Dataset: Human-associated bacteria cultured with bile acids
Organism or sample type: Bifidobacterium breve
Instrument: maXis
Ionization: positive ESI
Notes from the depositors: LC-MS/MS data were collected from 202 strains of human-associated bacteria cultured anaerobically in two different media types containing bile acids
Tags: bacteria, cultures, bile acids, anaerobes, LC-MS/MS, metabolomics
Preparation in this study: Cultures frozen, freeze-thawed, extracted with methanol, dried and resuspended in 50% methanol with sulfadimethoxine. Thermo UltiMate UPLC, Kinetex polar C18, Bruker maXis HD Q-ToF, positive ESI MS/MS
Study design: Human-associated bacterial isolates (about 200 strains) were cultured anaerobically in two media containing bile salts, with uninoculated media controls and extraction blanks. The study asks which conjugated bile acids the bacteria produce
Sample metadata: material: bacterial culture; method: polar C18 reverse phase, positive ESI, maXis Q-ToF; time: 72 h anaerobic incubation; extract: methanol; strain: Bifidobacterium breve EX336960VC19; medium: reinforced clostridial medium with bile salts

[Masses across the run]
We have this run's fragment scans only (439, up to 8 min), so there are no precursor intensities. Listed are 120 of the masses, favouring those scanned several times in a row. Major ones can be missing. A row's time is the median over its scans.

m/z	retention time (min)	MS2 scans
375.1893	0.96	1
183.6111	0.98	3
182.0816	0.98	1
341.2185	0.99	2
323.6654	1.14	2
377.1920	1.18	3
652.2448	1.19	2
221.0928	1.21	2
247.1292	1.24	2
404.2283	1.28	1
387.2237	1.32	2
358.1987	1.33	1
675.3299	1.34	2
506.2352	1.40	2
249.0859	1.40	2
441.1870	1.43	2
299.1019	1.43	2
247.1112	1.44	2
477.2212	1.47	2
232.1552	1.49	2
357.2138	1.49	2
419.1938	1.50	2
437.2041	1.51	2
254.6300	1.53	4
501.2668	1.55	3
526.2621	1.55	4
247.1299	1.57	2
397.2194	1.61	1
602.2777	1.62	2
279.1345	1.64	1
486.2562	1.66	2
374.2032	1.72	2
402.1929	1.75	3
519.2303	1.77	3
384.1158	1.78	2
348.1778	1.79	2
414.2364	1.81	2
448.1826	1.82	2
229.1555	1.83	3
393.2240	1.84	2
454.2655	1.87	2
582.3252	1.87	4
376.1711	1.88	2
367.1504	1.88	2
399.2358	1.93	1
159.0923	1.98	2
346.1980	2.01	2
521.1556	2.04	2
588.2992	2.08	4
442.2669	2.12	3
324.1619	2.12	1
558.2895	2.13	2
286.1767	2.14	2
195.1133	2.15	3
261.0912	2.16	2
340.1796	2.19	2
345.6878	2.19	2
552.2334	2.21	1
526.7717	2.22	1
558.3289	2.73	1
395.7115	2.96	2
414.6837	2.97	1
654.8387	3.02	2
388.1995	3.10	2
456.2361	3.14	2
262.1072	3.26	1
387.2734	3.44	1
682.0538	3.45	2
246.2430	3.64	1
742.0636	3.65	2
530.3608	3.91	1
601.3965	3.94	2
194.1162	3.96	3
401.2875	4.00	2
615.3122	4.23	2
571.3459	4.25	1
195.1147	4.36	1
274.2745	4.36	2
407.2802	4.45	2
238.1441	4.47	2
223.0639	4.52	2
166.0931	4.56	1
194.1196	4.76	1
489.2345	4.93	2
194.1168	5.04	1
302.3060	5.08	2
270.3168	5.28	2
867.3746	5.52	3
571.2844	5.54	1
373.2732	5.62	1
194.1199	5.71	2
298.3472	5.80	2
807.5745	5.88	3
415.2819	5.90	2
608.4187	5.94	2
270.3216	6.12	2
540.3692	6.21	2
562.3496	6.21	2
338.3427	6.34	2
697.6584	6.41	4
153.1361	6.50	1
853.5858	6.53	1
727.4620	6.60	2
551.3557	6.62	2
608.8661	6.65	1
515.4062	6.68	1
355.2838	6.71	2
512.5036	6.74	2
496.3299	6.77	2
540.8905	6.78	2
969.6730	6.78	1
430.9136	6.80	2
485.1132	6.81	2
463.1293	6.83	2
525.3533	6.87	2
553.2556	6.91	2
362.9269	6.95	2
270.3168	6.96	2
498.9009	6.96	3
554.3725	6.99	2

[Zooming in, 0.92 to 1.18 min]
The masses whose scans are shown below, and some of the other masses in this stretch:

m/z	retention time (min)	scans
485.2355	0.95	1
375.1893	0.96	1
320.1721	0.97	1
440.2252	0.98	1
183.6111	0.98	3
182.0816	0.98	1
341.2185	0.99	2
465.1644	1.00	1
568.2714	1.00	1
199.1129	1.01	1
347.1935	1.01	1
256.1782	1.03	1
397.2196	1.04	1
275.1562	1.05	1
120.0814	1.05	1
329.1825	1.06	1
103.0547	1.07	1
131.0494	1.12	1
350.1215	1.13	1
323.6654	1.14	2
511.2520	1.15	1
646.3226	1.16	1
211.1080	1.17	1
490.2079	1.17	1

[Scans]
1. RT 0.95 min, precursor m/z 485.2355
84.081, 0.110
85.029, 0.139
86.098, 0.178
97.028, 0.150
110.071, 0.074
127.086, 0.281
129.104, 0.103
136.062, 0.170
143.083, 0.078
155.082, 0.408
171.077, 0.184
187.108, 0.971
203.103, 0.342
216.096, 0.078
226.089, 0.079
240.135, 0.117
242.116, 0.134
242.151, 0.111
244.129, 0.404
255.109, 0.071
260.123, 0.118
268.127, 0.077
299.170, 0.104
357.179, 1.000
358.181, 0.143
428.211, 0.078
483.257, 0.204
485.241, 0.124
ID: Ion formula probably C20H33N6O8+. A better scan would help confirm this. Estimated probability 0.67.
Fragment ions: 485.241 = C20H33N6O8+ precursor; 260.123 = C10H18N3O5+; 244.129 = C10H18N3O4+; 203.103 = C8H15N2O4+; 187.108 = C8H15N2O3+; 171.077 = C7H11N2O3+; 155.082 = C7H11N2O2+; 136.062 = C5H6N5+; 127.086 = C6H11N2O+; 110.071 = C5H8N3+; 97.028 = C5H5O2+; 85.029 = C4H5O2+; 84.081 = C5H10N+

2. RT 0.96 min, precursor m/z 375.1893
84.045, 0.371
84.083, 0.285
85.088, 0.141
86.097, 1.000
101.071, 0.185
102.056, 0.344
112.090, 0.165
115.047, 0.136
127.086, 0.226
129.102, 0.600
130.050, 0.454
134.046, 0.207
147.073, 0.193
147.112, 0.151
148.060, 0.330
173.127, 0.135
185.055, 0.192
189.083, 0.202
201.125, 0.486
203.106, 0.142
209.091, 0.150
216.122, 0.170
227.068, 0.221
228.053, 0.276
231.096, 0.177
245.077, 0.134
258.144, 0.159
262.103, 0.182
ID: Ion formula probably C15H27N4O7+. A better scan would help confirm this. Estimated probability 0.73.
Fragment ions: 262.103 = C9H16N3O6+; 258.144 = C11H20N3O4+; 245.077 = C9H13N2O6+; 228.053 = C12H8N2O3+•; 227.068 = C12H9N3O2+•; 216.122 = C10H18NO4+; 209.091 = C10H13N2O3+; 203.106 = C13H15O2+; 201.125 = C12H15N3+•; 185.055 = C7H9N2O4+; 148.060 = C5H10NO4+; 147.112 = C6H15N2O2+; 134.046 = C4H8NO4+; 130.050 = C5H8NO3+; 129.102 = C6H13N2O+; 127.086 = C6H11N2O+; 102.056 = C4H8NO2+; 101.071 = C4H9N2O+; 86.097 = C5H12N+; 84.045 = C4H6NO+

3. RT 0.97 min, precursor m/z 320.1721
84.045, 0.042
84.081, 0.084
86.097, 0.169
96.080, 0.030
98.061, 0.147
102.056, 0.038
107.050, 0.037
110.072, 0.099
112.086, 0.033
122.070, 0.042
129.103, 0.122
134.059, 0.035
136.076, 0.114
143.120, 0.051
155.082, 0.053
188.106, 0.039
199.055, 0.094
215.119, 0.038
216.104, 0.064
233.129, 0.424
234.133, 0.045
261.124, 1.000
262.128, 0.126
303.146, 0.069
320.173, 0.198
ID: Tentatively N=C(N)NCCCC1NC(=O)C(Cc2ccc(O)cc2)NC1=O or a related isomer (C15H21N5O3, [M+H]+). Estimated probability 0.62.
Fragment ions: 320.173 = C15H22N5O3+ precursor; 303.146 = C15H19N4O3+ loss of NH3; 261.124 = C14H17N2O3+ loss of CH5N3; 233.129 = C13H17N2O2+ loss of C2H5N3O; 155.082 = C7H11N2O2+; 136.076 = C8H10NO+; 110.072 = C5H8N3+; 98.061 = C5H8NO+; 84.081 = C5H10N+; 84.045 = C4H6NO+

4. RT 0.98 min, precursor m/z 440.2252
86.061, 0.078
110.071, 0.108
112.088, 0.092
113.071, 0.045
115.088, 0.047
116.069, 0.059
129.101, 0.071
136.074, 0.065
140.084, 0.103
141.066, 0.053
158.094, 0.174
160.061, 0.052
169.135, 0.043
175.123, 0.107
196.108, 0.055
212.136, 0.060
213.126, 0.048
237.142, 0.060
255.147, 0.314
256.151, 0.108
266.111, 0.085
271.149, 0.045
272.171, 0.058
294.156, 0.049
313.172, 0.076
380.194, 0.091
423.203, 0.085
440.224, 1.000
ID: Likely formula C18H29N7O6 ([M+H]+, ion C18H30N7O6+). Estimated probability 0.85. Class: Polypeptides.
Structure candidates for C18H29N7O6 [M+H]+, most likely first: N=C(N)NCCCC(NC(=O)C1CCCN1C(=O)CNC(=O)C1CCC(=O)N1)C(=O)O (in silico), p=0.16; other, p=0.84
Fragment ions: 440.224 = C18H30N7O6+ precursor; 380.194 = C17H26N5O5+ loss of CH4N2O; 294.156 = C13H20N5O3+; 272.171 = C11H22N5O3+; 266.111 = C7H16N5O6+; 212.136 = C5H18N5O4+; 196.108 = C9H14N3O2+; 175.123 = C11H15N2+; 141.066 = C6H9N2O2+; 136.074 = C6H8N4+•; 113.071 = C5H9N2O+; 110.071 = C5H8N3+; 86.061 = C4H8NO+

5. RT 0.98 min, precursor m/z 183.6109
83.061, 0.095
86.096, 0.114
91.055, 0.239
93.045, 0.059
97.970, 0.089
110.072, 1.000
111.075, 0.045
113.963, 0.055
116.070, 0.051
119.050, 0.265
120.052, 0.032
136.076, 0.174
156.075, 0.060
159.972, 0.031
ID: Not annotated.

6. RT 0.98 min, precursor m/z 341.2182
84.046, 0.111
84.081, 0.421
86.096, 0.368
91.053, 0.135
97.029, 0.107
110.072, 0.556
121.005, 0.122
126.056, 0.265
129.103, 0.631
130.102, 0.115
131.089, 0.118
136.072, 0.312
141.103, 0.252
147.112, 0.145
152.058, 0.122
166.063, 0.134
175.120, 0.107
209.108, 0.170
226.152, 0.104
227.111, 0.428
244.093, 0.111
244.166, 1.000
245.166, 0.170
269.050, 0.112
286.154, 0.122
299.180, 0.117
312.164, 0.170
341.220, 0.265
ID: Likely formula C16H28N4O4 ([M+H]+, ion C16H29N4O4+). A better scan would help confirm this. Estimated probability 0.75.
Structure candidates for C16H28N4O4 [M+H]+, most likely first: prolylprolyllysine, NCCCCC(NC(=O)C1CCCN1C(=O)C1CCCN1)C(=O)O, p=0.12; other, p=0.88
Fragment ions: 341.220 = C16H29N4O4+ precursor; 245.166 = C15H21N2O+; 244.166 = C11H22N3O3+ loss of C5H7NO; 209.108 = C14H13N2+; 175.120 = C6H15N4O2+; 166.063 = C9H10O3+•; 152.058 = C7H8N2O2+•; 147.112 = C6H15N2O2+; 141.103 = C7H13N2O+; 136.072 = C3H10N3O3+; 126.056 = C6H8NO2+; 110.072 = C5H8N3+; 97.029 = C5H5O2+; 86.096 = C5H12N+; 84.081 = C5H10N+

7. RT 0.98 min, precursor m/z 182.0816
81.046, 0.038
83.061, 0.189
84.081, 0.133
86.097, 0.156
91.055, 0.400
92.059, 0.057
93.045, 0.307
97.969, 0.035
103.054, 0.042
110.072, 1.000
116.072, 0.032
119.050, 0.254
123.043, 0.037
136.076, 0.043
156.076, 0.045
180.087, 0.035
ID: Likely formula C9H11NO3 ([M+H]+, ion C9H12NO3+). Estimated probability 0.84. Class: Carboxylic acids and derivatives.
Structure candidates for C9H11NO3 [M+H]+, most likely first: Tyrosine, NC(Cc1ccc(O)cc1)C(=O)O, p=0.37; o-Tyrosine, NC(Cc1ccccc1O)C(=O)O, p=0.10; other, p=0.53
Fragment ions: 136.076 = C8H10NO+ loss of CH2O2; 119.050 = C8H7O+ loss of CH5NO2; 103.054 = C8H7+ loss of CH5NO3; 91.055 = C7H7+ loss of C2H5NO3; 84.081 = C5H10N+ loss of C4H2O3

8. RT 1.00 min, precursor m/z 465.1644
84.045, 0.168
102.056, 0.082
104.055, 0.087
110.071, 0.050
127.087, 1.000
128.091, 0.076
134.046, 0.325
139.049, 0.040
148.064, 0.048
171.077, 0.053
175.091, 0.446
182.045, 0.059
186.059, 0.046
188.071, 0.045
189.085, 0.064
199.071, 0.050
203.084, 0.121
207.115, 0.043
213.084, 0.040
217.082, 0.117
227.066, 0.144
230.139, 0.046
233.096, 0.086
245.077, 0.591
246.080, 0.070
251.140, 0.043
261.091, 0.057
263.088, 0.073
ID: Likely formula C17H28N4O9S ([M+H]+, ion C17H29N4O9S+). Estimated probability 0.98. Class: Polypeptides.
Structure candidates for C17H28N4O9S [M+H]+, most likely first: CSCCC(NC(=O)C(C)N)C(=O)NC(CCC(=O)O)C(=O)NC(CC(=O)O)C(=O)O (in silico), p=0.22; other, p=0.78
Fragment ions: 263.088 = C9H15N2O7+; 261.091 = C10H17N2O4S+; 251.140 = C13H19N2O3+; 245.077 = C9H13N2O6+; 230.139 = C11H20NO4+; 227.066 = C9H11N2O5+; 217.082 = C8H13N2O5+; 207.115 = C8H19N2O2S+; 203.084 = C8H15N2O2S+; 199.071 = C8H11N2O4+; 188.071 = C11H10NO2+; 182.045 = C8H8NO4+; 171.077 = C7H11N2O3+; 139.049 = C6H7N2O2+; 134.046 = C4H8NO4+; 127.087 = C6H11N2O+; 110.071 = C5H8N3+; 84.045 = C4H6NO+

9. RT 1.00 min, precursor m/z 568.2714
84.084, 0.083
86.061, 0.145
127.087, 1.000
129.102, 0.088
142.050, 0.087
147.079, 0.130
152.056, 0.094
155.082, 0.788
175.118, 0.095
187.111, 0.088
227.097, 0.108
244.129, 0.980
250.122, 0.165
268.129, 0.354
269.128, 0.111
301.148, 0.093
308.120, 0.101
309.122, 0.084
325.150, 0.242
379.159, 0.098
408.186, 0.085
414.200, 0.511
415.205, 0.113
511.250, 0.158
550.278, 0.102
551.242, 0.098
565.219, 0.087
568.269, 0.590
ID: Likely formula C24H37N7O9 ([M+H]+, ion C24H38N7O9+). Estimated probability 0.88. Class: Polypeptides.
Structure candidates for C24H37N7O9 [M+H]+, most likely first: NCC(=O)N1CCCC1C(=O)N1CC(O)CC1C(=O)NCC(=O)N1CCCC1C(=O)NC(CCC(N)=O)C(=O)O (in silico), p=0.11; other, p=0.89
Fragment ions: 568.269 = C24H38N7O9+ precursor; 511.250 = C22H35N6O8+ loss of C2H3NO; 308.120 = C9H18N5O7+; 269.128 = C16H17N2O2+; 268.129 = C12H18N3O4+; 250.122 = C17H16NO+; 187.111 = C13H15O+; 175.118 = C6H15N4O2+; 155.082 = C7H11N2O2+; 147.079 = C8H9N3+•; 142.050 = C6H8NO3+; 129.102 = C6H13N2O+; 127.087 = C6H11N2O+

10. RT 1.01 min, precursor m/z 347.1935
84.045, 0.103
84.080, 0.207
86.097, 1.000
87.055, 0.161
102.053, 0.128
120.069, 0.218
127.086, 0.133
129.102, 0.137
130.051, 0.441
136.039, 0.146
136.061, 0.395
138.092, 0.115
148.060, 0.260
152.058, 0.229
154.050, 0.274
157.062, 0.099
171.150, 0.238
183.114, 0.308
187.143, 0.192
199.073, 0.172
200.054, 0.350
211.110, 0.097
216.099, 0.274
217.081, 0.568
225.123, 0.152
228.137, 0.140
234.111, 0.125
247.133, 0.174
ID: Likely formula C14H26N4O6 ([M+H]+, ion C14H27N4O6+). Estimated probability 0.95. Class: Polypeptides.
Structure candidates for C14H26N4O6 [M+H]+, most likely first: Ile-Asn-Thr, CCC(C)C(N)C(=O)NC(CC(N)=O)C(=O)NC(C(=O)O)C(C)O, p=0.11; Leu-Asn-Thr, CC(C)CC(N)C(=O)NC(CC(N)=O)C(=O)NC(C(=O)O)C(C)O, p=0.09; other, p=0.80
Fragment ions: 247.133 = C13H17N3O2+•; 225.123 = C11H17N2O3+; 217.081 = C8H13N2O5+; 187.143 = C9H19N2O2+; 171.150 = C9H19N2O+; 154.050 = C7H8NO3+; 152.058 = C7H8N2O2+•; 148.060 = C5H10NO4+; 138.092 = C8H12NO+; 136.039 = C7H6NO2+; 129.102 = C6H13N2O+; 127.086 = C6H11N2O+; 120.069 = C7H8N2+•; 87.055 = C3H7N2O+; 86.097 = C5H12N+; 84.080 = C5H10N+

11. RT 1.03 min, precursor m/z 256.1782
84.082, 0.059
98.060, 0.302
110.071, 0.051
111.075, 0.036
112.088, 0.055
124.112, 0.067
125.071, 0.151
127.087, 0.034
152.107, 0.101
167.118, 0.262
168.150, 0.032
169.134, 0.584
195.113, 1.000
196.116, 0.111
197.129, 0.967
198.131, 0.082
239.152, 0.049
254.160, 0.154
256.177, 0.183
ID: Ion formula probably C11H22N5O2+. Estimated probability 0.67. Class: Carboxylic acids and derivatives.
Structure candidates for C11H21N5O2 [M+H]+, most likely first: CC(C)C1NC(=O)C(CCCNC(=N)N)NC1=O (in silico), p=0.16; other, p=0.84
Fragment ions: 256.177 = C11H22N5O2+ precursor; 197.129 = C10H17N2O2+ loss of CH5N3; 195.113 = C10H15N2O2+ loss of CH7N3; 169.134 = C9H17N2O+ loss of C2H5N3O; 167.118 = C9H15N2O+ loss of C2H7N3O; 152.107 = C9H14NO+; 125.071 = C6H9N2O+; 124.112 = C8H14N+; 110.071 = C5H8N3+; 98.060 = C5H8NO+; 84.082 = C5H10N+

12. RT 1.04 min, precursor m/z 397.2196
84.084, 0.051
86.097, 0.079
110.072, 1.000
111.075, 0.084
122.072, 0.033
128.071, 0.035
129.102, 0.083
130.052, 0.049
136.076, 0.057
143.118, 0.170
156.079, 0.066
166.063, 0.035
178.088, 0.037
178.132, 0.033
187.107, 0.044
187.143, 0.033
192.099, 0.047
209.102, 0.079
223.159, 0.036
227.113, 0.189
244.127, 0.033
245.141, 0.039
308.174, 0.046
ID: Ion formula probably C17H29N6O5+. Estimated probability 0.55. Class: Polypeptides.
Fragment ions: 227.113 = C9H15N4O3+; 209.102 = C9H13N4O2+; 187.107 = C8H15N2O3+; 143.118 = C7H15N2O+; 136.076 = C8H10NO+; 129.102 = C6H13N2O+; 110.072 = C5H8N3+; 86.097 = C5H12N+

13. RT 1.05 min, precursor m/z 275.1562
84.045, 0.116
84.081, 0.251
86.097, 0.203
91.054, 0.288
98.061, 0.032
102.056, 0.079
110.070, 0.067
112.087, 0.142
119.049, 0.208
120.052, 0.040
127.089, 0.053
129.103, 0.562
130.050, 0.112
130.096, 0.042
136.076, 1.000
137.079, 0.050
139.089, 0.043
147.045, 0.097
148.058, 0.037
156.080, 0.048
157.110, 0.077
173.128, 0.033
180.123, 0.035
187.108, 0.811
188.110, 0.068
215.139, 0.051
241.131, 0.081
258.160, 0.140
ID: Fragments with one fitting formula: 91.054 C7H7+, 86.097 C5H12N+, 84.081 C5H10N+. Possible markers: 91.054 (benzyl or tropylium), 86.097 (leucine or isoleucine immonium), 84.081 (lysine or pipecolate immonium).

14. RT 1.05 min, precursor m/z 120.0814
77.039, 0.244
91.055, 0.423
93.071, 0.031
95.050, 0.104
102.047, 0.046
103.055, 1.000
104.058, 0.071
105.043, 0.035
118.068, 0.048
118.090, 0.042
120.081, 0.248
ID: Composition C8H10N+; not identified further. May be an in-source fragment. Estimated probability 1.00.
Fragment ions: 120.081 = C8H10N+ precursor; 103.055 = C8H7+ loss of NH3; 91.055 = C7H7+ loss of CH3N; 77.039 = C6H5+ loss of C2H5N

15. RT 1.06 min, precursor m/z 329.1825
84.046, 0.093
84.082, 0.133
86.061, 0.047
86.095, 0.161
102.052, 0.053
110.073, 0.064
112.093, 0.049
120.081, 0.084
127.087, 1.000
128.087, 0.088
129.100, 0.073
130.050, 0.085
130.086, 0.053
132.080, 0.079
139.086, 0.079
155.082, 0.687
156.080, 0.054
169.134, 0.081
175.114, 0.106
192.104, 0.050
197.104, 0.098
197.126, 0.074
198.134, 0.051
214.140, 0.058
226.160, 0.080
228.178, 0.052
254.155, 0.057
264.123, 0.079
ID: Likely formula C14H24N4O5 ([M+H]+, ion C14H25N4O5+). Estimated probability 0.94.
Structure candidates for C14H24N4O5 [M+H]+, most likely first: CC(C)C(NC(=O)C1CCCN1C(=O)CN)C(=O)NCC(=O)O (in silico), p=0.13; other, p=0.87
Fragment ions: 169.134 = C9H17N2O+; 156.080 = C11H10N+; 155.082 = C7H11N2O2+; 139.086 = C7H11N2O+; 130.086 = C6H12NO2+; 130.050 = C5H8NO3+; 127.087 = C6H11N2O+; 120.081 = C8H10N+

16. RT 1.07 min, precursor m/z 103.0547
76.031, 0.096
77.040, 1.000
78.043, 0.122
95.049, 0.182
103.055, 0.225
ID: Composition C8H7+; not identified further. Estimated probability 0.99.
Fragment ions: 103.055 = C8H7+ precursor; 77.040 = C6H5+ loss of C2H2

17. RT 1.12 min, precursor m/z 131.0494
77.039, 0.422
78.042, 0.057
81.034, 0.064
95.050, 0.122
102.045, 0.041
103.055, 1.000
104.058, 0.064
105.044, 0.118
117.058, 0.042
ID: Composition C9H7O+; not identified further. Estimated probability 1.00.
Fragment ions: 103.055 = C8H7+ loss of CO; 81.034 = C5H5O+ loss of C4H2; 77.039 = C6H5+ loss of C3H2O

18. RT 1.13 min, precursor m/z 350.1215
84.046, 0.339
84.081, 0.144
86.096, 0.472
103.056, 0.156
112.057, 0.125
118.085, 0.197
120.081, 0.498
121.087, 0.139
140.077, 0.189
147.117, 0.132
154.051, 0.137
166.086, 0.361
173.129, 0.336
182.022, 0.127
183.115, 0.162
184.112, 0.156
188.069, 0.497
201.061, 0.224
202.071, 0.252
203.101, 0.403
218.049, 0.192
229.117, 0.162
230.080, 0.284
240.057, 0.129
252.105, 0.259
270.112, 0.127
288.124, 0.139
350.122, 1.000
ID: Ion formula probably C15H21NNaO7+. A better scan would help confirm this. Estimated probability 0.78.
Fragment ions: 350.122 = C15H21NNaO7+ precursor; 202.071 = C8H12NO5+; 188.069 = C9H11NNaO2+; 184.112 = C13H14N+; 166.086 = C9H12NO2+; 147.117 = C11H15+; 120.081 = C8H10N+; 118.085 = C5H12NO2+; 86.096 = C5H12N+; 84.081 = C5H10N+

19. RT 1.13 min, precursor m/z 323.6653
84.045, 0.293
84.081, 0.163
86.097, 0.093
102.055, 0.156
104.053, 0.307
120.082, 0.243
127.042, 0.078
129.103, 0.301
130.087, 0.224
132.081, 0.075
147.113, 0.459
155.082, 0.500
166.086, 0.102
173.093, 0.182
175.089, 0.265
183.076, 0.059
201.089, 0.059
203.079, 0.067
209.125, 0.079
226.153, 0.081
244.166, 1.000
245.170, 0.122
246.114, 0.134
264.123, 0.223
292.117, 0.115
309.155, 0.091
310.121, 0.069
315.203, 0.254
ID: Fragments with one fitting formula: 120.082 C8H10N+, 102.055 C4H8NO2+, 86.097 C5H12N+, 84.081 C5H10N+. Possible markers: 120.082 (phenylalanine immonium), 84.081 (lysine or pipecolate immonium).

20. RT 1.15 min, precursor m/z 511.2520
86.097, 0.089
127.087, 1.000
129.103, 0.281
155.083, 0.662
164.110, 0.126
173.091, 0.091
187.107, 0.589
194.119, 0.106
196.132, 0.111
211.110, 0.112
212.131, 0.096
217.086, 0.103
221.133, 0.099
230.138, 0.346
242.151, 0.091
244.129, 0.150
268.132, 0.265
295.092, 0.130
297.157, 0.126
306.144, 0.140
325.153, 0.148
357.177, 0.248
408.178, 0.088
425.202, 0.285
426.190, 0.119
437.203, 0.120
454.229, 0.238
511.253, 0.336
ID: Tentatively CC(NC(=O)C1CCCN1C(=O)CNC(=O)C1CC(O)CN1C(=O)C1CCCN1C(=O)CN)C(=O)O or a related isomer (C22H34N6O8, [M+H]+). Estimated probability 0.67.
Fragment ions: 511.253 = C22H35N6O8+ precursor; 454.229 = C20H32N5O7+ loss of C2H3NO; 437.203 = C20H29N4O7+ loss of C2H6N2O; 425.202 = C19H29N4O7+ loss of C3H6N2O; 357.177 = C15H25N4O6+; 325.153 = C19H21N2O3+; 306.144 = C15H20N3O4+; 295.092 = C13H15N2O6+; 268.132 = C17H18NO2+; 244.129 = C10H18N3O4+; 230.138 = C11H20NO4+; 221.133 = C17H17+; 217.086 = C13H13O3+; 211.110 = C13H13N3+•; 196.132 = C11H18NO2+; 187.107 = C8H15N2O3+; 127.087 = C6H11N2O+; 86.097 = C5H12N+

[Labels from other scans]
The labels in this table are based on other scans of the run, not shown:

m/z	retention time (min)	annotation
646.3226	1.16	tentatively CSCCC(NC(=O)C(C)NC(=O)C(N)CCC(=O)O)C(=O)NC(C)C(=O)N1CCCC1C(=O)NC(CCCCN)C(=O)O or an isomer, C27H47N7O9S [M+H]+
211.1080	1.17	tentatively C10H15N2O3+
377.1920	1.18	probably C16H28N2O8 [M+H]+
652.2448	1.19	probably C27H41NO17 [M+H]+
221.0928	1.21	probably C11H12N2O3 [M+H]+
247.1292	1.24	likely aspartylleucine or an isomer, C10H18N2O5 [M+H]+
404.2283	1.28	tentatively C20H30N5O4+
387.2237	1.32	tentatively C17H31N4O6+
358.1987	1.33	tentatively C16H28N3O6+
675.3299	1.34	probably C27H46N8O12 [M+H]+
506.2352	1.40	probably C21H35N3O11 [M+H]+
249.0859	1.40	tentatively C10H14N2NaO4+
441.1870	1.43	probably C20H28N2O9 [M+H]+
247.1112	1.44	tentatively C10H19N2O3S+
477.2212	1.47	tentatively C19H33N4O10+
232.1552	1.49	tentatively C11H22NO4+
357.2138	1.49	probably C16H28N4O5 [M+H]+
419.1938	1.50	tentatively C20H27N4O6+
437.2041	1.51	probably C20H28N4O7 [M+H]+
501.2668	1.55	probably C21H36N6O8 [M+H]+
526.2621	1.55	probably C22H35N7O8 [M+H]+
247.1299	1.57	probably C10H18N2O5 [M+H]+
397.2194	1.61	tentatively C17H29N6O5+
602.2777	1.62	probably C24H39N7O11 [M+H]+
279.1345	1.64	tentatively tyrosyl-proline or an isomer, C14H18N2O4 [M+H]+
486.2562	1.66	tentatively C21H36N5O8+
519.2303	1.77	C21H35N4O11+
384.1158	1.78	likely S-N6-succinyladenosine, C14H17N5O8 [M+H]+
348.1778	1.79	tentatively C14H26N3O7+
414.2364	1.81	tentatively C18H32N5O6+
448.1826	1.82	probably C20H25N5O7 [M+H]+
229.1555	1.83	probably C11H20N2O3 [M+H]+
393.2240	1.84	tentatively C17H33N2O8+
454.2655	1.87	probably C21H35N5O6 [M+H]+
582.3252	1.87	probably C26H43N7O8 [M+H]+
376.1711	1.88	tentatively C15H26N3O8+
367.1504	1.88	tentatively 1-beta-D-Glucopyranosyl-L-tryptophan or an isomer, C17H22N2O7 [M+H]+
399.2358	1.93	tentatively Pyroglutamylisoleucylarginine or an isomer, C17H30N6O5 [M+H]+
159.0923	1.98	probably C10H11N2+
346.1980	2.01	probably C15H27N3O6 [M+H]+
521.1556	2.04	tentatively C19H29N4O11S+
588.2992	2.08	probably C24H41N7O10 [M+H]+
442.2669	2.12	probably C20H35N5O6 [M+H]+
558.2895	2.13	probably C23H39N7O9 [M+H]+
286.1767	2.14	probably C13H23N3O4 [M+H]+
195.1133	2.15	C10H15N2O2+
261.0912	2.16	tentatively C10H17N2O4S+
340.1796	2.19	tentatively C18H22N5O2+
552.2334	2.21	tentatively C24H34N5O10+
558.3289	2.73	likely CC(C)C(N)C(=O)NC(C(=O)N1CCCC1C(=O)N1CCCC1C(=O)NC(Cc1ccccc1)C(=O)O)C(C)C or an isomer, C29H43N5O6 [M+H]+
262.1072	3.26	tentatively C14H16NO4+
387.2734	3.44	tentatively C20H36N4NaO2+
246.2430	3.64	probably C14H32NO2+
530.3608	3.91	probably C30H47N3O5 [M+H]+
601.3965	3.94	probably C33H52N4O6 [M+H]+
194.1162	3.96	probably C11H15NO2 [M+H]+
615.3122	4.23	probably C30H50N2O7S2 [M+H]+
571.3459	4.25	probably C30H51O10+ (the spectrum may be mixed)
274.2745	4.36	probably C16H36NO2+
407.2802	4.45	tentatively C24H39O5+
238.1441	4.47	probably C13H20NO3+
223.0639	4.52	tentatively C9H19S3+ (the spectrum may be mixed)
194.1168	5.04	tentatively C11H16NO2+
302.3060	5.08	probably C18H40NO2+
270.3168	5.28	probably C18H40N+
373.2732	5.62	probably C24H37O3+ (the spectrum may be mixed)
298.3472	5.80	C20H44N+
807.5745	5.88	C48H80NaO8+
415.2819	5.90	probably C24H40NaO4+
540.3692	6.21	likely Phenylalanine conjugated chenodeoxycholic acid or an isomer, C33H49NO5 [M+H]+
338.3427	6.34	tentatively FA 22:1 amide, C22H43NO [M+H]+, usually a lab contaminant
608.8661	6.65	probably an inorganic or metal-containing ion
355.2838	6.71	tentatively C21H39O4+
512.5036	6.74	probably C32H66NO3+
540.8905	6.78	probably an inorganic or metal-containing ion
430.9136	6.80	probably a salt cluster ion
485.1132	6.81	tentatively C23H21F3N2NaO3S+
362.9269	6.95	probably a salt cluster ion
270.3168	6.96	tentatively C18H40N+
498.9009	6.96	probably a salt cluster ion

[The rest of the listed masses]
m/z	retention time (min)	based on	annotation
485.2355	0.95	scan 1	tentatively C20H33N6O8+
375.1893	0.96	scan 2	tentatively C15H27N4O7+
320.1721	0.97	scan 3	tentatively N=C(N)NCCCC1NC(=O)C(Cc2ccc(O)cc2)NC1=O or an isomer, C15H21N5O3 [M+H]+
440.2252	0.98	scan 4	probably C18H29N7O6 [M+H]+
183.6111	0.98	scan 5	unknown
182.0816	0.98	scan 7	probably C9H11NO3 [M+H]+
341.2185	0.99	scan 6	probably C16H28N4O4 [M+H]+
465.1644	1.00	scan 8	probably C17H28N4O9S [M+H]+
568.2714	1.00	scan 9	probably C24H37N7O9 [M+H]+
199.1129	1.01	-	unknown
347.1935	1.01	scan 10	probably C14H26N4O6 [M+H]+
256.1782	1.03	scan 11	tentatively C11H22N5O2+
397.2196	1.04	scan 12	tentatively C17H29N6O5+
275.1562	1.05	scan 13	unknown
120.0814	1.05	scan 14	C8H10N+
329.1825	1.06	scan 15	probably C14H24N4O5 [M+H]+
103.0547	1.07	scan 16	C8H7+
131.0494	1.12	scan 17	C9H7O+
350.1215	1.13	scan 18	tentatively C15H21NNaO7+
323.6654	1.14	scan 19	unknown
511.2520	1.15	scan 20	tentatively CC(NC(=O)C1CCCN1C(=O)CNC(=O)C1CC(O)CN1C(=O)C1CCCN1C(=O)CN)C(=O)O or an isomer, C22H34N6O8 [M+H]+
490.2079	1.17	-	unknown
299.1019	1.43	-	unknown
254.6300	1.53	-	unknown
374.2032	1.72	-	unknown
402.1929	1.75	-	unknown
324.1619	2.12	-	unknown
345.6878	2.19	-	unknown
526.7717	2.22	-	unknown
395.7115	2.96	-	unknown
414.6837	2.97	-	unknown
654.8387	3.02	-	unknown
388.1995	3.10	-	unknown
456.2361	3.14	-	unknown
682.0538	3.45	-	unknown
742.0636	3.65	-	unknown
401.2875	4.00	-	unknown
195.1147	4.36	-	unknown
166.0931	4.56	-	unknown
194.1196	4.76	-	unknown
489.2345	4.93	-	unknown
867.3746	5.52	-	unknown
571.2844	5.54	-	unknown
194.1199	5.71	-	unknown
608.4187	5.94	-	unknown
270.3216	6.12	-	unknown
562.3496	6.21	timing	probably [M+Na]+ of the molecule that gives 540.3692 (C33H49NO5)
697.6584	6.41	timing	probably [2M+Na]+ of the molecule that gives 338.3427 (tentatively FA 22:1 amide), usually a lab contaminant
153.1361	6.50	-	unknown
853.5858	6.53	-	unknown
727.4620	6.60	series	likely a PEG-type polymer or detergent, one of a series with steps of C2H4O
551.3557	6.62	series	likely a PEG-type polymer or detergent, one of a series with steps of C2H4O
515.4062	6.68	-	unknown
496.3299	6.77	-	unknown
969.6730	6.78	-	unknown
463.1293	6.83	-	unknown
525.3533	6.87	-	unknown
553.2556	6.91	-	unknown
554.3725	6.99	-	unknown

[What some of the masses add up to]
- At 6.21 min, 2 masses probably come from one molecule, likely Phenylalanine conjugated chenodeoxycholic acid or an isomer (C33H49NO5): 540.3692 [M+H]+ and 562.3496 [M+Na]+.
- At 6.34 min, 2 masses probably come from one molecule, tentatively FA 22:1 amide (C22H43NO), usually a lab contaminant: 338.3427 [M+H]+ and 697.6584 [2M+Na]+.